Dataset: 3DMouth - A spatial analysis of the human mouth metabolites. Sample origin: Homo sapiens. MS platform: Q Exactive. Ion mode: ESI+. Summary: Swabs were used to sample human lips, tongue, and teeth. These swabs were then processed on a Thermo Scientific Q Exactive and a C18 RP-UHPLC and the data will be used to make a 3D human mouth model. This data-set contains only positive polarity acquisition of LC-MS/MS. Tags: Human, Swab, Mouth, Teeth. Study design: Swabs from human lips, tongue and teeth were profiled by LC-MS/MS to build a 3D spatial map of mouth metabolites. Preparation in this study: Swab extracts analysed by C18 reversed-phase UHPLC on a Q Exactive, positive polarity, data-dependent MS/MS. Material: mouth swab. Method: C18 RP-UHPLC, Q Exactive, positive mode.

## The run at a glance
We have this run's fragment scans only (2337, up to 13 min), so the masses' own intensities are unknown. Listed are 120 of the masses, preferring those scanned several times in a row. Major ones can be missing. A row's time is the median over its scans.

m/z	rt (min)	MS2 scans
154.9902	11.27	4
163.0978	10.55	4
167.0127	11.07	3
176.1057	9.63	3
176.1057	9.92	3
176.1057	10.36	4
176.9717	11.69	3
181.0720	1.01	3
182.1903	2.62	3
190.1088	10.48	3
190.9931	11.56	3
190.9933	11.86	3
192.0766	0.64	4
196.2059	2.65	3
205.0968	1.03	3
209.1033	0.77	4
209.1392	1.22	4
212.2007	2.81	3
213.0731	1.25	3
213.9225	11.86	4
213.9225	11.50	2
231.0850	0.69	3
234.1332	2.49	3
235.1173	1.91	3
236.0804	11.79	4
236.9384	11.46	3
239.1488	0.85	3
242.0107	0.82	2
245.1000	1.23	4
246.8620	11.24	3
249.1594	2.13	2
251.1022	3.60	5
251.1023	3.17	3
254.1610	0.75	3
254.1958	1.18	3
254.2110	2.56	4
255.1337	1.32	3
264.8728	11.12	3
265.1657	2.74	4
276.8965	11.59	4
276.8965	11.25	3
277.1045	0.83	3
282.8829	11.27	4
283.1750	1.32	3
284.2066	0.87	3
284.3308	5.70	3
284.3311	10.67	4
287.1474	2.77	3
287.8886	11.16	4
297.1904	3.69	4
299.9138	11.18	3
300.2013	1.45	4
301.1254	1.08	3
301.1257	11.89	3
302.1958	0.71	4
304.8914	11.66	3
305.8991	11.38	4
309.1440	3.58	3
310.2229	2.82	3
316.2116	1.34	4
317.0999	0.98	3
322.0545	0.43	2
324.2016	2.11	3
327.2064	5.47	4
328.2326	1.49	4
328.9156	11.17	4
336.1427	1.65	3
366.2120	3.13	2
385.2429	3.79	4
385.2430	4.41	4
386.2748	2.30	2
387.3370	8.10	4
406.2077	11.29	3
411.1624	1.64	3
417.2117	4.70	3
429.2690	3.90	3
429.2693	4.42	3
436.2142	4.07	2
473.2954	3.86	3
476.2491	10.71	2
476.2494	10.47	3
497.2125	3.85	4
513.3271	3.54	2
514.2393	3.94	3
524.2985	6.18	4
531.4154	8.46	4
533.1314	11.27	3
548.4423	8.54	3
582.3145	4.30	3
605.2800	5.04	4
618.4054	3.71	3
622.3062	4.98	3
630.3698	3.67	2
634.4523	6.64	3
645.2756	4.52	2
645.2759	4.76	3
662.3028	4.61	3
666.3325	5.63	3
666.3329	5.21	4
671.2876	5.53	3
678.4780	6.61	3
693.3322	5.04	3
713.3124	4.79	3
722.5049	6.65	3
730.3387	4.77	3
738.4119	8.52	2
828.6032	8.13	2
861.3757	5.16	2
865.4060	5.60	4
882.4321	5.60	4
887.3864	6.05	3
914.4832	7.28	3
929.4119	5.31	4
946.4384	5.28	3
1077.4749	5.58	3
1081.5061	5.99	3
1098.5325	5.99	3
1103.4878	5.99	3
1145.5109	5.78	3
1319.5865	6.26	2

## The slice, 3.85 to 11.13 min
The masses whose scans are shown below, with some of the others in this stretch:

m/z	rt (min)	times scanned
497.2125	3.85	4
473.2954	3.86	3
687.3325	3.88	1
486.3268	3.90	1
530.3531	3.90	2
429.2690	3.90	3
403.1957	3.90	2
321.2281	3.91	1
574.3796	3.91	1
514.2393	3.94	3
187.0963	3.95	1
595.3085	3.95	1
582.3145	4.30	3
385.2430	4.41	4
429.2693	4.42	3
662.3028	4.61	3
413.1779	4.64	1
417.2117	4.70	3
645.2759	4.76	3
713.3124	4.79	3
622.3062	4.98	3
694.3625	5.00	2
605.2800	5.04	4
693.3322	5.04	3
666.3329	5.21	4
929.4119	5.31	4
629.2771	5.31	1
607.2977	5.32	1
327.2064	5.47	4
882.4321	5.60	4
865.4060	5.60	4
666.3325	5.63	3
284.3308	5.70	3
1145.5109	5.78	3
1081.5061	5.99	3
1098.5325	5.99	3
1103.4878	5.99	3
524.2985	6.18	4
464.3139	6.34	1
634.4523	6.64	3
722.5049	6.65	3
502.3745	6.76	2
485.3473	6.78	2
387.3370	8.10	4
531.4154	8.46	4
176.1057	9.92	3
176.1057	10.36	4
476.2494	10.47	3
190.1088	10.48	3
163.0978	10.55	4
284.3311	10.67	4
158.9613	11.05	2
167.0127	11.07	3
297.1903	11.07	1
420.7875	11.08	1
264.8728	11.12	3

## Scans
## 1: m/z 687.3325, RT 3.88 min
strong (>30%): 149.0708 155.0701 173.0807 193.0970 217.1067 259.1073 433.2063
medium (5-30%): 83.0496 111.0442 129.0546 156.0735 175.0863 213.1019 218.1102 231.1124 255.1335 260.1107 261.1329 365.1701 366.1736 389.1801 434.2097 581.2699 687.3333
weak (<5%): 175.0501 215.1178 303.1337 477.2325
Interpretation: Tentative composition C32H51N2O14+. (p = 0.85).
Peak assignments:
  83.0496 C5H7O+
  111.0442 C6H7O2+
  129.0546 C6H9O3+
  149.0708 C8H9N2O+
  175.0501 C9H7N2O2+
  193.0970 C10H13N2O2+
  213.1019 C13H13N2O+
  215.1178 C13H15N2O+
  231.1124 C13H15N2O2+
  255.1335 C12H19N2O4+
  259.1073 C14H15N2O3+
  261.1329 C12H21O6+
  303.1337 C16H19N2O4+
  365.1701 C18H25N2O6+
  389.1801 C18H29O9+
  581.2699 C28H41N2O11+
  687.3333 precursor

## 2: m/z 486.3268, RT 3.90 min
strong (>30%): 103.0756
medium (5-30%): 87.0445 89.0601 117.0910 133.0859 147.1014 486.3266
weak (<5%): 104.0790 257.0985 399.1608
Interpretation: Tentatively C=CCOCCOCCOCCOCCOCCOCCOCCOCCOCCOC (C22H44O10, [M+NH4]+). (p = 0.59).
Possible structures for C22H44O10 [M+NH4]+ (probability):
  C=CCOCCOCCOCCOCCOCCOCCOCCOCCOCCOC, p=0.59
  other, p=0.41
Peak assignments:
  87.0445 C4H7O2+
  89.0601 C4H9O2+
  103.0756 C5H11O2+
  117.0910 C6H13O2+
  147.1014 C7H15O3+
  486.3266 precursor

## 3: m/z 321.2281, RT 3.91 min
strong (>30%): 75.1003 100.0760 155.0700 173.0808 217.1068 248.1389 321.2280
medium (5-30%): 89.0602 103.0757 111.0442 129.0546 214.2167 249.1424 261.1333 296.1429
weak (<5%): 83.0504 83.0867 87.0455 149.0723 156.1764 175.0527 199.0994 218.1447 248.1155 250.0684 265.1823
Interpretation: Tentatively CCN(CC)C(=O)Nc1ccc(C)c(NC(=O)N(CC)CC)c1 or a related isomer (C17H28N4O2, [M+H]+). (p = 0.50).
Possible structures for C17H28N4O2 [M+H]+ (probability):
  CCN(CC)C(=O)Nc1ccc(C)c(NC(=O)N(CC)CC)c1, p=0.31
  CCN(CC)C(=O)Nc1cccc(NC(=O)N(CC)CC)c1C, p=0.04
  other, p=0.65
Peak assignments:
  100.0760 C5H10NO+
  103.0757 C5H11O2+
  111.0442 C6H7O2+
  149.0723 C8H9N2O+
  248.1389 C13H18N3O2+
  321.2280 precursor

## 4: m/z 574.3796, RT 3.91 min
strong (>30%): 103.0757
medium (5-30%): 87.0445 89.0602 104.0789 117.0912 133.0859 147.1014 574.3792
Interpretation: Tentatively C=CCOCCOCCOCCOCCOCCOCCOCCOCCOCCOCCOCCOC (C26H52O12, [M+NH4]+). (p = 0.50). Likely class: Organooxygen compounds.
Possible structures for C26H52O12 [M+NH4]+ (probability):
  C=CCOCCOCCOCCOCCOCCOCCOCCOCCOCCOCCOCCOC, p=0.50
  COCCOCCOCCOCCOCCOCCOCCOCCOCCOCCOC1CCCCO1, p=0.06
  COCCOCCOCCOCCOCCOCCOCCOCCOCCOCCC(=O)OC(C)(C)C, p=0.05
  other, p=0.39
Peak assignments:
  87.0445 C4H7O2+
  89.0602 C4H9O2+
  103.0757 C5H11O2+
  117.0912 C6H13O2+
  147.1014 C7H15O3+
  574.3792 precursor

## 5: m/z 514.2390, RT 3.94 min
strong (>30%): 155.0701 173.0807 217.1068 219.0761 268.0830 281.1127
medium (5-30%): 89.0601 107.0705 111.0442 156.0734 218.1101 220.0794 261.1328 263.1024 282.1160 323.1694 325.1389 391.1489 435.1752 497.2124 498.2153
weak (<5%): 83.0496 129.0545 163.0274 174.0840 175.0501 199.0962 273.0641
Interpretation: Tentative composition C23H36N3O10+. (p = 0.53).
Peak assignments:
  89.0601 C4H9O2+
  107.0705 C4H11O3+
  111.0442 C6H7O2+
  199.0962 C10H15O4+
  219.0761 C11H11N2O3+
  263.1024 C13H15N2O4+
  268.0830 C12H14NO6+
  281.1127 C13H17N2O5+
  325.1389 C15H21N2O6+
  435.1752 C21H27N2O8+
  497.2124 C23H33N2O10+

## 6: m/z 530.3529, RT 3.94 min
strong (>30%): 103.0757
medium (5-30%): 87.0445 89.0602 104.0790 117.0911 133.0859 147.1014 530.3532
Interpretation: Tentatively C=CCOCCOCCOCCOCCOCCOCCOCCOCCOCCOCCOC (C24H48O11, [M+NH4]+). (p = 0.55). Likely class: Organooxygen compounds.
Possible structures for C24H48O11 [M+NH4]+ (probability):
  C=CCOCCOCCOCCOCCOCCOCCOCCOCCOCCOCCOC, p=0.55
  C=COCCCOCCOCCOCCOCCOCCOCCOCCOCCOCCOC, p=0.03
  other, p=0.42
Peak assignments:
  87.0445 C4H7O2+
  89.0602 C4H9O2+
  103.0757 C5H11O2+
  117.0911 C6H13O2+
  147.1014 C7H15O3+
  530.3532 precursor

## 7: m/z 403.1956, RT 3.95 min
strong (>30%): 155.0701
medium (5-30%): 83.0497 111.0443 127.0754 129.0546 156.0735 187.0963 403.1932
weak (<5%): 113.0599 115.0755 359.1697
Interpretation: Candidate ion formulas, none certain: C19H31O9+ 0.80. Top candidate: [M+H]+ of C19H30O9. Assuming C19H31O9+: assigned product ions: 187.0963 C9H15O4+, 129.0546 C6H9O3+, 127.0754 C7H11O2+, 111.0443 C6H7O2+, 83.0497 C5H7O+.

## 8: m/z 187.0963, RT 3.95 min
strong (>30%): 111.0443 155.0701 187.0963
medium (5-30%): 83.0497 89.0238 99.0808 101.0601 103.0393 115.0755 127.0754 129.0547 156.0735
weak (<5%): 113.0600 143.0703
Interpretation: Ion C9H15O4+, likely [M+H]+ of C9H14O4; structure open. (p = 0.75).
Peak assignments:
  83.0497 C5H7O+
  89.0238 C3H5O3+
  99.0808 C6H11O+
  101.0601 C5H9O2+
  103.0393 C4H7O3+
  111.0443 C6H7O2+
  115.0755 C6H11O2+
  127.0754 C7H11O2+
  129.0547 C6H9O3+
  187.0963 precursor

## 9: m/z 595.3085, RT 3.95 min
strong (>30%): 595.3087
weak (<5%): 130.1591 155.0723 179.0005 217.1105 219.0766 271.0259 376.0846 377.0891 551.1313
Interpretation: Appears at about the same time as scan 4, and together they fit one molecule, C26H52O12, as [M+NH4]+ there and [M+K]+ here. So this ion is probably C26H52KO12+.

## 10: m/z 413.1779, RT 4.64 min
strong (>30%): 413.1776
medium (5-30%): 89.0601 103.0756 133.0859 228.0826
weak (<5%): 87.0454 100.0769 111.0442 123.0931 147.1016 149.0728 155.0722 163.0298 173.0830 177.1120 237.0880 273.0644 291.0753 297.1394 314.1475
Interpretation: Ion C18H30NaO9+, likely [M+Na]+ of C18H30O9; structure open. Another ion of the same compound would help confirm this. (p = 0.93).
Peak assignments:
  89.0601 C4H9O2+
  103.0756 C5H11O2+
  111.0442 C6H7O2+
  147.1016 C7H15O3+
  177.1120 C8H17O4+
  413.1776 precursor

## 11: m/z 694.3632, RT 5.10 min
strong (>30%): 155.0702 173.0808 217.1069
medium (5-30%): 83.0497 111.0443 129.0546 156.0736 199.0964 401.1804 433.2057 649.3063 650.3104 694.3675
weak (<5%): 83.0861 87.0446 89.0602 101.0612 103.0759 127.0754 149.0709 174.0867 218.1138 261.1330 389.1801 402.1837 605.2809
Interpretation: Ion C38H45FN9O3+; neutral C38H44FN9O3, RDBE 21; structure open.
Peak assignments:
  83.0497 C5H7O+
  83.0861 C6H11+
  87.0446 C4H7O2+
  111.0443 C6H7O2+
  127.0754 C7H11O2+
  129.0546 C6H9O3+
  649.3063 C36H38FN8O3+
  694.3675 precursor

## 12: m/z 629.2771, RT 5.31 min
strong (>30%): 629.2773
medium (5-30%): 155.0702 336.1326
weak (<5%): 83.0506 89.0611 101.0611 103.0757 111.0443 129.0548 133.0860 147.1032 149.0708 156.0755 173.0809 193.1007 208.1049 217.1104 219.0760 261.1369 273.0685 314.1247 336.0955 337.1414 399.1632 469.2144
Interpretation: Ion C28H46NaO14+, likely [M+Na]+ of C28H46O14; structure open. Another ion of the same compound would help confirm this. (p = 0.90).
Peak assignments:
  103.0757 C5H11O2+
  111.0443 C6H7O2+
  129.0548 C6H9O3+
  193.1007 C15H13+
  399.1632 C17H28NaO9+
  629.2773 precursor

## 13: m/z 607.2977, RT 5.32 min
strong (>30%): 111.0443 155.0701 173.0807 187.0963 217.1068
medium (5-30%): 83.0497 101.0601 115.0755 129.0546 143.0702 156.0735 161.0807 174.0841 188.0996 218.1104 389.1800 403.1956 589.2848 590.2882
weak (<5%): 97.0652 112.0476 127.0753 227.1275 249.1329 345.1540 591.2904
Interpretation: Elutes with scan 12, and the two masses fit one molecule, C28H46O14, as [M+Na]+ there and [M+H]+ here. That would make the ion C28H47O14+.
Possible structures for C28H46O14 [M+H]+ (probability):
  COC(=O)CCCCC(=O)OCCOCCOC(=O)CCCCC(=O)OCCOCCOC(=O)CCCCC(=O)OC (in silico), p=0.12
  other, p=0.88
Peak assignments:
  83.0497 C5H7O+
  101.0601 C5H9O2+
  111.0443 C6H7O2+
  115.0755 C6H11O2+
  129.0546 C6H9O3+
  143.0702 C7H11O3+
  161.0807 C7H13O4+
  187.0963 C9H15O4+
  389.1800 C18H29O9+
  403.1956 C19H31O9+
  589.2848 C28H45O13+

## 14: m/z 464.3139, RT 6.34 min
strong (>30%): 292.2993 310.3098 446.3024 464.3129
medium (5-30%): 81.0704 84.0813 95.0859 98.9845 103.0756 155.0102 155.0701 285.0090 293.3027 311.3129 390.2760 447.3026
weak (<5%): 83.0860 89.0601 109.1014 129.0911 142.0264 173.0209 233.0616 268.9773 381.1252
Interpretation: [M+H]+ of C23H46NO6P. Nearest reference: LPE O-18:2; the fit is partial.
Peak assignments:
  81.0704 C6H9+
  83.0860 C6H11+
  84.0813 C5H10N+
  95.0859 C7H11+
  98.9845 H4O4P+
  109.1014 C8H13+
  142.0264 C2H9NO4P+
  155.0102 C3H8O5P+
  173.0209 C3H10O6P+
  292.2993 C20H38N+
  310.3098 C20H40NO+
  390.2760 C20H41NO4P+
  446.3024 C23H45NO5P+
  464.3129 precursor

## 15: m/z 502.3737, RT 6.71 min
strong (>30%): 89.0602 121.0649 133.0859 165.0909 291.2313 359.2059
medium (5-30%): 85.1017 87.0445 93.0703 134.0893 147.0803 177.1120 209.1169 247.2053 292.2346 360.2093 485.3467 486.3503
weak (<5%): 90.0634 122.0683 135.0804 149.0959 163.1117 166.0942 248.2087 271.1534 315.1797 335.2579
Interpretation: The ion is C27H52NO7+. (p = 1.00). Likely class: Benzene and substituted derivatives.
Peak assignments:
  85.1017 C6H13+
  87.0445 C4H7O2+
  93.0703 C7H9+
  121.0649 C8H9O+
  147.0803 C10H11O+
  165.0909 C10H13O2+
  209.1169 C12H17O3+
  247.2053 C17H27O+
  271.1534 C14H23O5+
  359.2059 C18H31O7+
  485.3467 C27H49O7+

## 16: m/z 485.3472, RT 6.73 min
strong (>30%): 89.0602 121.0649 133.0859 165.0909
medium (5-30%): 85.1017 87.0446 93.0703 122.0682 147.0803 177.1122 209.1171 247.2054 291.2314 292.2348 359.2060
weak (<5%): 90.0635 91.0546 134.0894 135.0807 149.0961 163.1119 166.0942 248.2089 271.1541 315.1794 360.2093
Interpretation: Tentatively CCCCCCCCCc1ccc(OCCOCCOCCOCCOCCOCCO)cc1 or a related isomer (C27H48O7, [M+H]+). (p = 0.51).
Possible structures for C27H48O7 [M+H]+ (probability):
  CCCCCCCCCc1ccc(OCCOCCOCCOCCOCCOCCO)cc1, p=0.12
  CCCCCCC(C)(C)c1ccc(OCCOCCOCCOCCOCCOCCO)cc1, p=0.12
  other, p=0.76
Peak assignments:
  85.1017 C6H13+
  87.0446 C4H7O2+
  93.0703 C7H9+
  121.0649 C8H9O+
  147.0803 C10H11O+
  149.0961 C10H13O+
  165.0909 C10H13O2+
  209.1171 C12H17O3+
  247.2054 C17H27O+
  291.2314 C19H31O2+
  315.1794 C16H27O6+
  359.2060 C18H31O7+

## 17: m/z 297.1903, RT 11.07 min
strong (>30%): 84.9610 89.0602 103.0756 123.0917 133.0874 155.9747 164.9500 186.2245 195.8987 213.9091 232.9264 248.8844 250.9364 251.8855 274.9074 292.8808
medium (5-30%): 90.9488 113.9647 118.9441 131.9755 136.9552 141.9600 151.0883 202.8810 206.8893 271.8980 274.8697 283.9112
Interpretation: Tentative composition C13H29O7+. Some main peaks are unassigned, so the spectrum may be mixed.

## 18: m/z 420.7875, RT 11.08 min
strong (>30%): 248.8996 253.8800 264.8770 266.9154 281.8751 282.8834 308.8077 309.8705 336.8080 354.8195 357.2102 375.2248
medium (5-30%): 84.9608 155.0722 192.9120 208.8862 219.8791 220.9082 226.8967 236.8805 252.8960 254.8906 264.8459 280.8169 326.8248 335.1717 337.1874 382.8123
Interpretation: Reads as inorganic or metal-containing ion. (p = 0.80)

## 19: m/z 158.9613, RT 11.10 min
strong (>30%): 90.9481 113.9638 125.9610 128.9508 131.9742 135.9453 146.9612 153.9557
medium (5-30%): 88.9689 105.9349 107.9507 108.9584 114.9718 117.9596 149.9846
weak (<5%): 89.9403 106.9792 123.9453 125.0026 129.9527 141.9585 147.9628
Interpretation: Reads as salt cluster ion. (p = 0.80)

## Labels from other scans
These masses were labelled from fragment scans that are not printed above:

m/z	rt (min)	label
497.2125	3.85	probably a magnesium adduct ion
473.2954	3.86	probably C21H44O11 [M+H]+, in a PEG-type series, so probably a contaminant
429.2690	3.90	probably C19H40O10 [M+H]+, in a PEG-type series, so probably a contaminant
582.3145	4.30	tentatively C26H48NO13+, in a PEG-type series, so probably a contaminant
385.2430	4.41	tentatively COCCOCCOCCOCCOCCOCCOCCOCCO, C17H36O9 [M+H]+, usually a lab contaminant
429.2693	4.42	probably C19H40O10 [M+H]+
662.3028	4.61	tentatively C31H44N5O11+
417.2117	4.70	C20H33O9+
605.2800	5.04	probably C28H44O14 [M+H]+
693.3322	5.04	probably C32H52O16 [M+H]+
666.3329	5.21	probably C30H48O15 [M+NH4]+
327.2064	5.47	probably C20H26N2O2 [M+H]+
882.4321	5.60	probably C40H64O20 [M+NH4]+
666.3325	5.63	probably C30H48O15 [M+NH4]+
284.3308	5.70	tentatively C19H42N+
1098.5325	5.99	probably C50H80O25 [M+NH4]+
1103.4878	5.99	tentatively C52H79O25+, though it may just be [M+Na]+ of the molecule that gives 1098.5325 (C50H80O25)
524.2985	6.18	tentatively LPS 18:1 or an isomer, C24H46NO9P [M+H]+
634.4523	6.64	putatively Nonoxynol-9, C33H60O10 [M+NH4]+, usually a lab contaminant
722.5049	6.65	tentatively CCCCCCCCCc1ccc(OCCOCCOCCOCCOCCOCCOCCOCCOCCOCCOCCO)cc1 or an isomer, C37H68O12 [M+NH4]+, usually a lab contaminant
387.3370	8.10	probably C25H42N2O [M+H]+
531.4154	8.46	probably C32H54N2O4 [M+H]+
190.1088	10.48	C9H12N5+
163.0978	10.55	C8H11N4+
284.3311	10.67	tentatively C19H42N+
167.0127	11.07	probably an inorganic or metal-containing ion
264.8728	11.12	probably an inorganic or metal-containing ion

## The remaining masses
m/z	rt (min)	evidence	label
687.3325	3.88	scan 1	tentatively C32H51N2O14+
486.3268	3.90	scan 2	tentatively C=CCOCCOCCOCCOCCOCCOCCOCCOCCOCCOC, C22H44O10 [M+NH4]+, usually a lab contaminant
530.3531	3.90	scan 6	tentatively C=CCOCCOCCOCCOCCOCCOCCOCCOCCOCCOCCOC, C24H48O11 [M+NH4]+, usually a lab contaminant
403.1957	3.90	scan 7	unknown
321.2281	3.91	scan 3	tentatively CCN(CC)C(=O)Nc1ccc(C)c(NC(=O)N(CC)CC)c1 or an isomer, C17H28N4O2 [M+H]+
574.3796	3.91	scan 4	tentatively C=CCOCCOCCOCCOCCOCCOCCOCCOCCOCCOCCOCCOC, C26H52O12 [M+NH4]+, usually a lab contaminant
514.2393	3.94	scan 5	tentatively C23H36N3O10+
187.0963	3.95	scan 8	probably C9H14O4 [M+H]+
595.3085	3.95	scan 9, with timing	probably [M+K]+ of the molecule that gives 574.3796 (tentatively C=CCOCCOCCOCCOCCOCCOCCOCCOCCOCCOCCOCCOC), usually a lab contaminant
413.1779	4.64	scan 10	probably C18H30O9 [M+Na]+
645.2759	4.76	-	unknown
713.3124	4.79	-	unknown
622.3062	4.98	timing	probably [M+NH4]+ of the molecule that gives 605.2800 (C28H44O14)
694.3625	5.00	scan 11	C38H45FN9O3+
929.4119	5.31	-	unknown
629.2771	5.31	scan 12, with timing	probably [M+Na]+ of the molecule that gives 607.2977 (C28H46O14)
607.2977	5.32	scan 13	probably C28H46O14 [M+H]+
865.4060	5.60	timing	probably [M+H]+ of the molecule that gives 882.4321 (C40H64O20)
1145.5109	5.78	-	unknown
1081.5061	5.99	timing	probably [M+H]+ of the molecule that gives 1098.5325 (C50H80O25)
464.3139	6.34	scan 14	tentatively LPE O-18:2 or an isomer, C23H46NO6P [M+H]+
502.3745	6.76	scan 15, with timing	probably [M+NH4]+ of the molecule that gives 485.3473 (tentatively CCCCCCCCCc1ccc(OCCOCCOCCOCCOCCOCCO)cc1 or an isomer), usually a lab contaminant
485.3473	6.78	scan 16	tentatively CCCCCCCCCc1ccc(OCCOCCOCCOCCOCCOCCO)cc1 or an isomer, C27H48O7 [M+H]+, usually a lab contaminant
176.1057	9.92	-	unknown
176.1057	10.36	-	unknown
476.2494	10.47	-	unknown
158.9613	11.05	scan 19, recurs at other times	probably a salt cluster ion (perhaps background, or a peak's tail)
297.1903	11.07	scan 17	tentatively C13H29O7+ (the spectrum may be mixed)
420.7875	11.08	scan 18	probably an inorganic or metal-containing ion

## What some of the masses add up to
- At 3.91 min, 2 masses probably come from one molecule, tentatively C=CCOCCOCCOCCOCCOCCOCCOCCOCCOCCOCCOCCOC (C26H52O12), usually a lab contaminant: 574.3796 [M+NH4]+ and 595.3085 [M+K]+.
- At 5.04 min, 2 masses probably come from one molecule, C28H44O14: 605.2800 [M+H]+ and 622.3062 [M+NH4]+.
- At 5.32 min, 2 masses probably come from one molecule, C28H46O14: 607.2977 [M+H]+ and 629.2771 [M+Na]+.
- At 5.60 min, 2 masses probably come from one molecule, C40H64O20: 882.4321 [M+NH4]+ and 865.4060 [M+H]+.
- At 5.99 min, 2 masses probably come from one molecule, C50H80O25: 1098.5325 [M+NH4]+ and 1081.5061 [M+H]+.
- At 6.78 min, 2 masses probably come from one molecule, tentatively CCCCCCCCCc1ccc(OCCOCCOCCOCCOCCOCCO)cc1 or an isomer (C27H48O7), usually a lab contaminant: 485.3473 [M+H]+ and 502.3745 [M+NH4]+.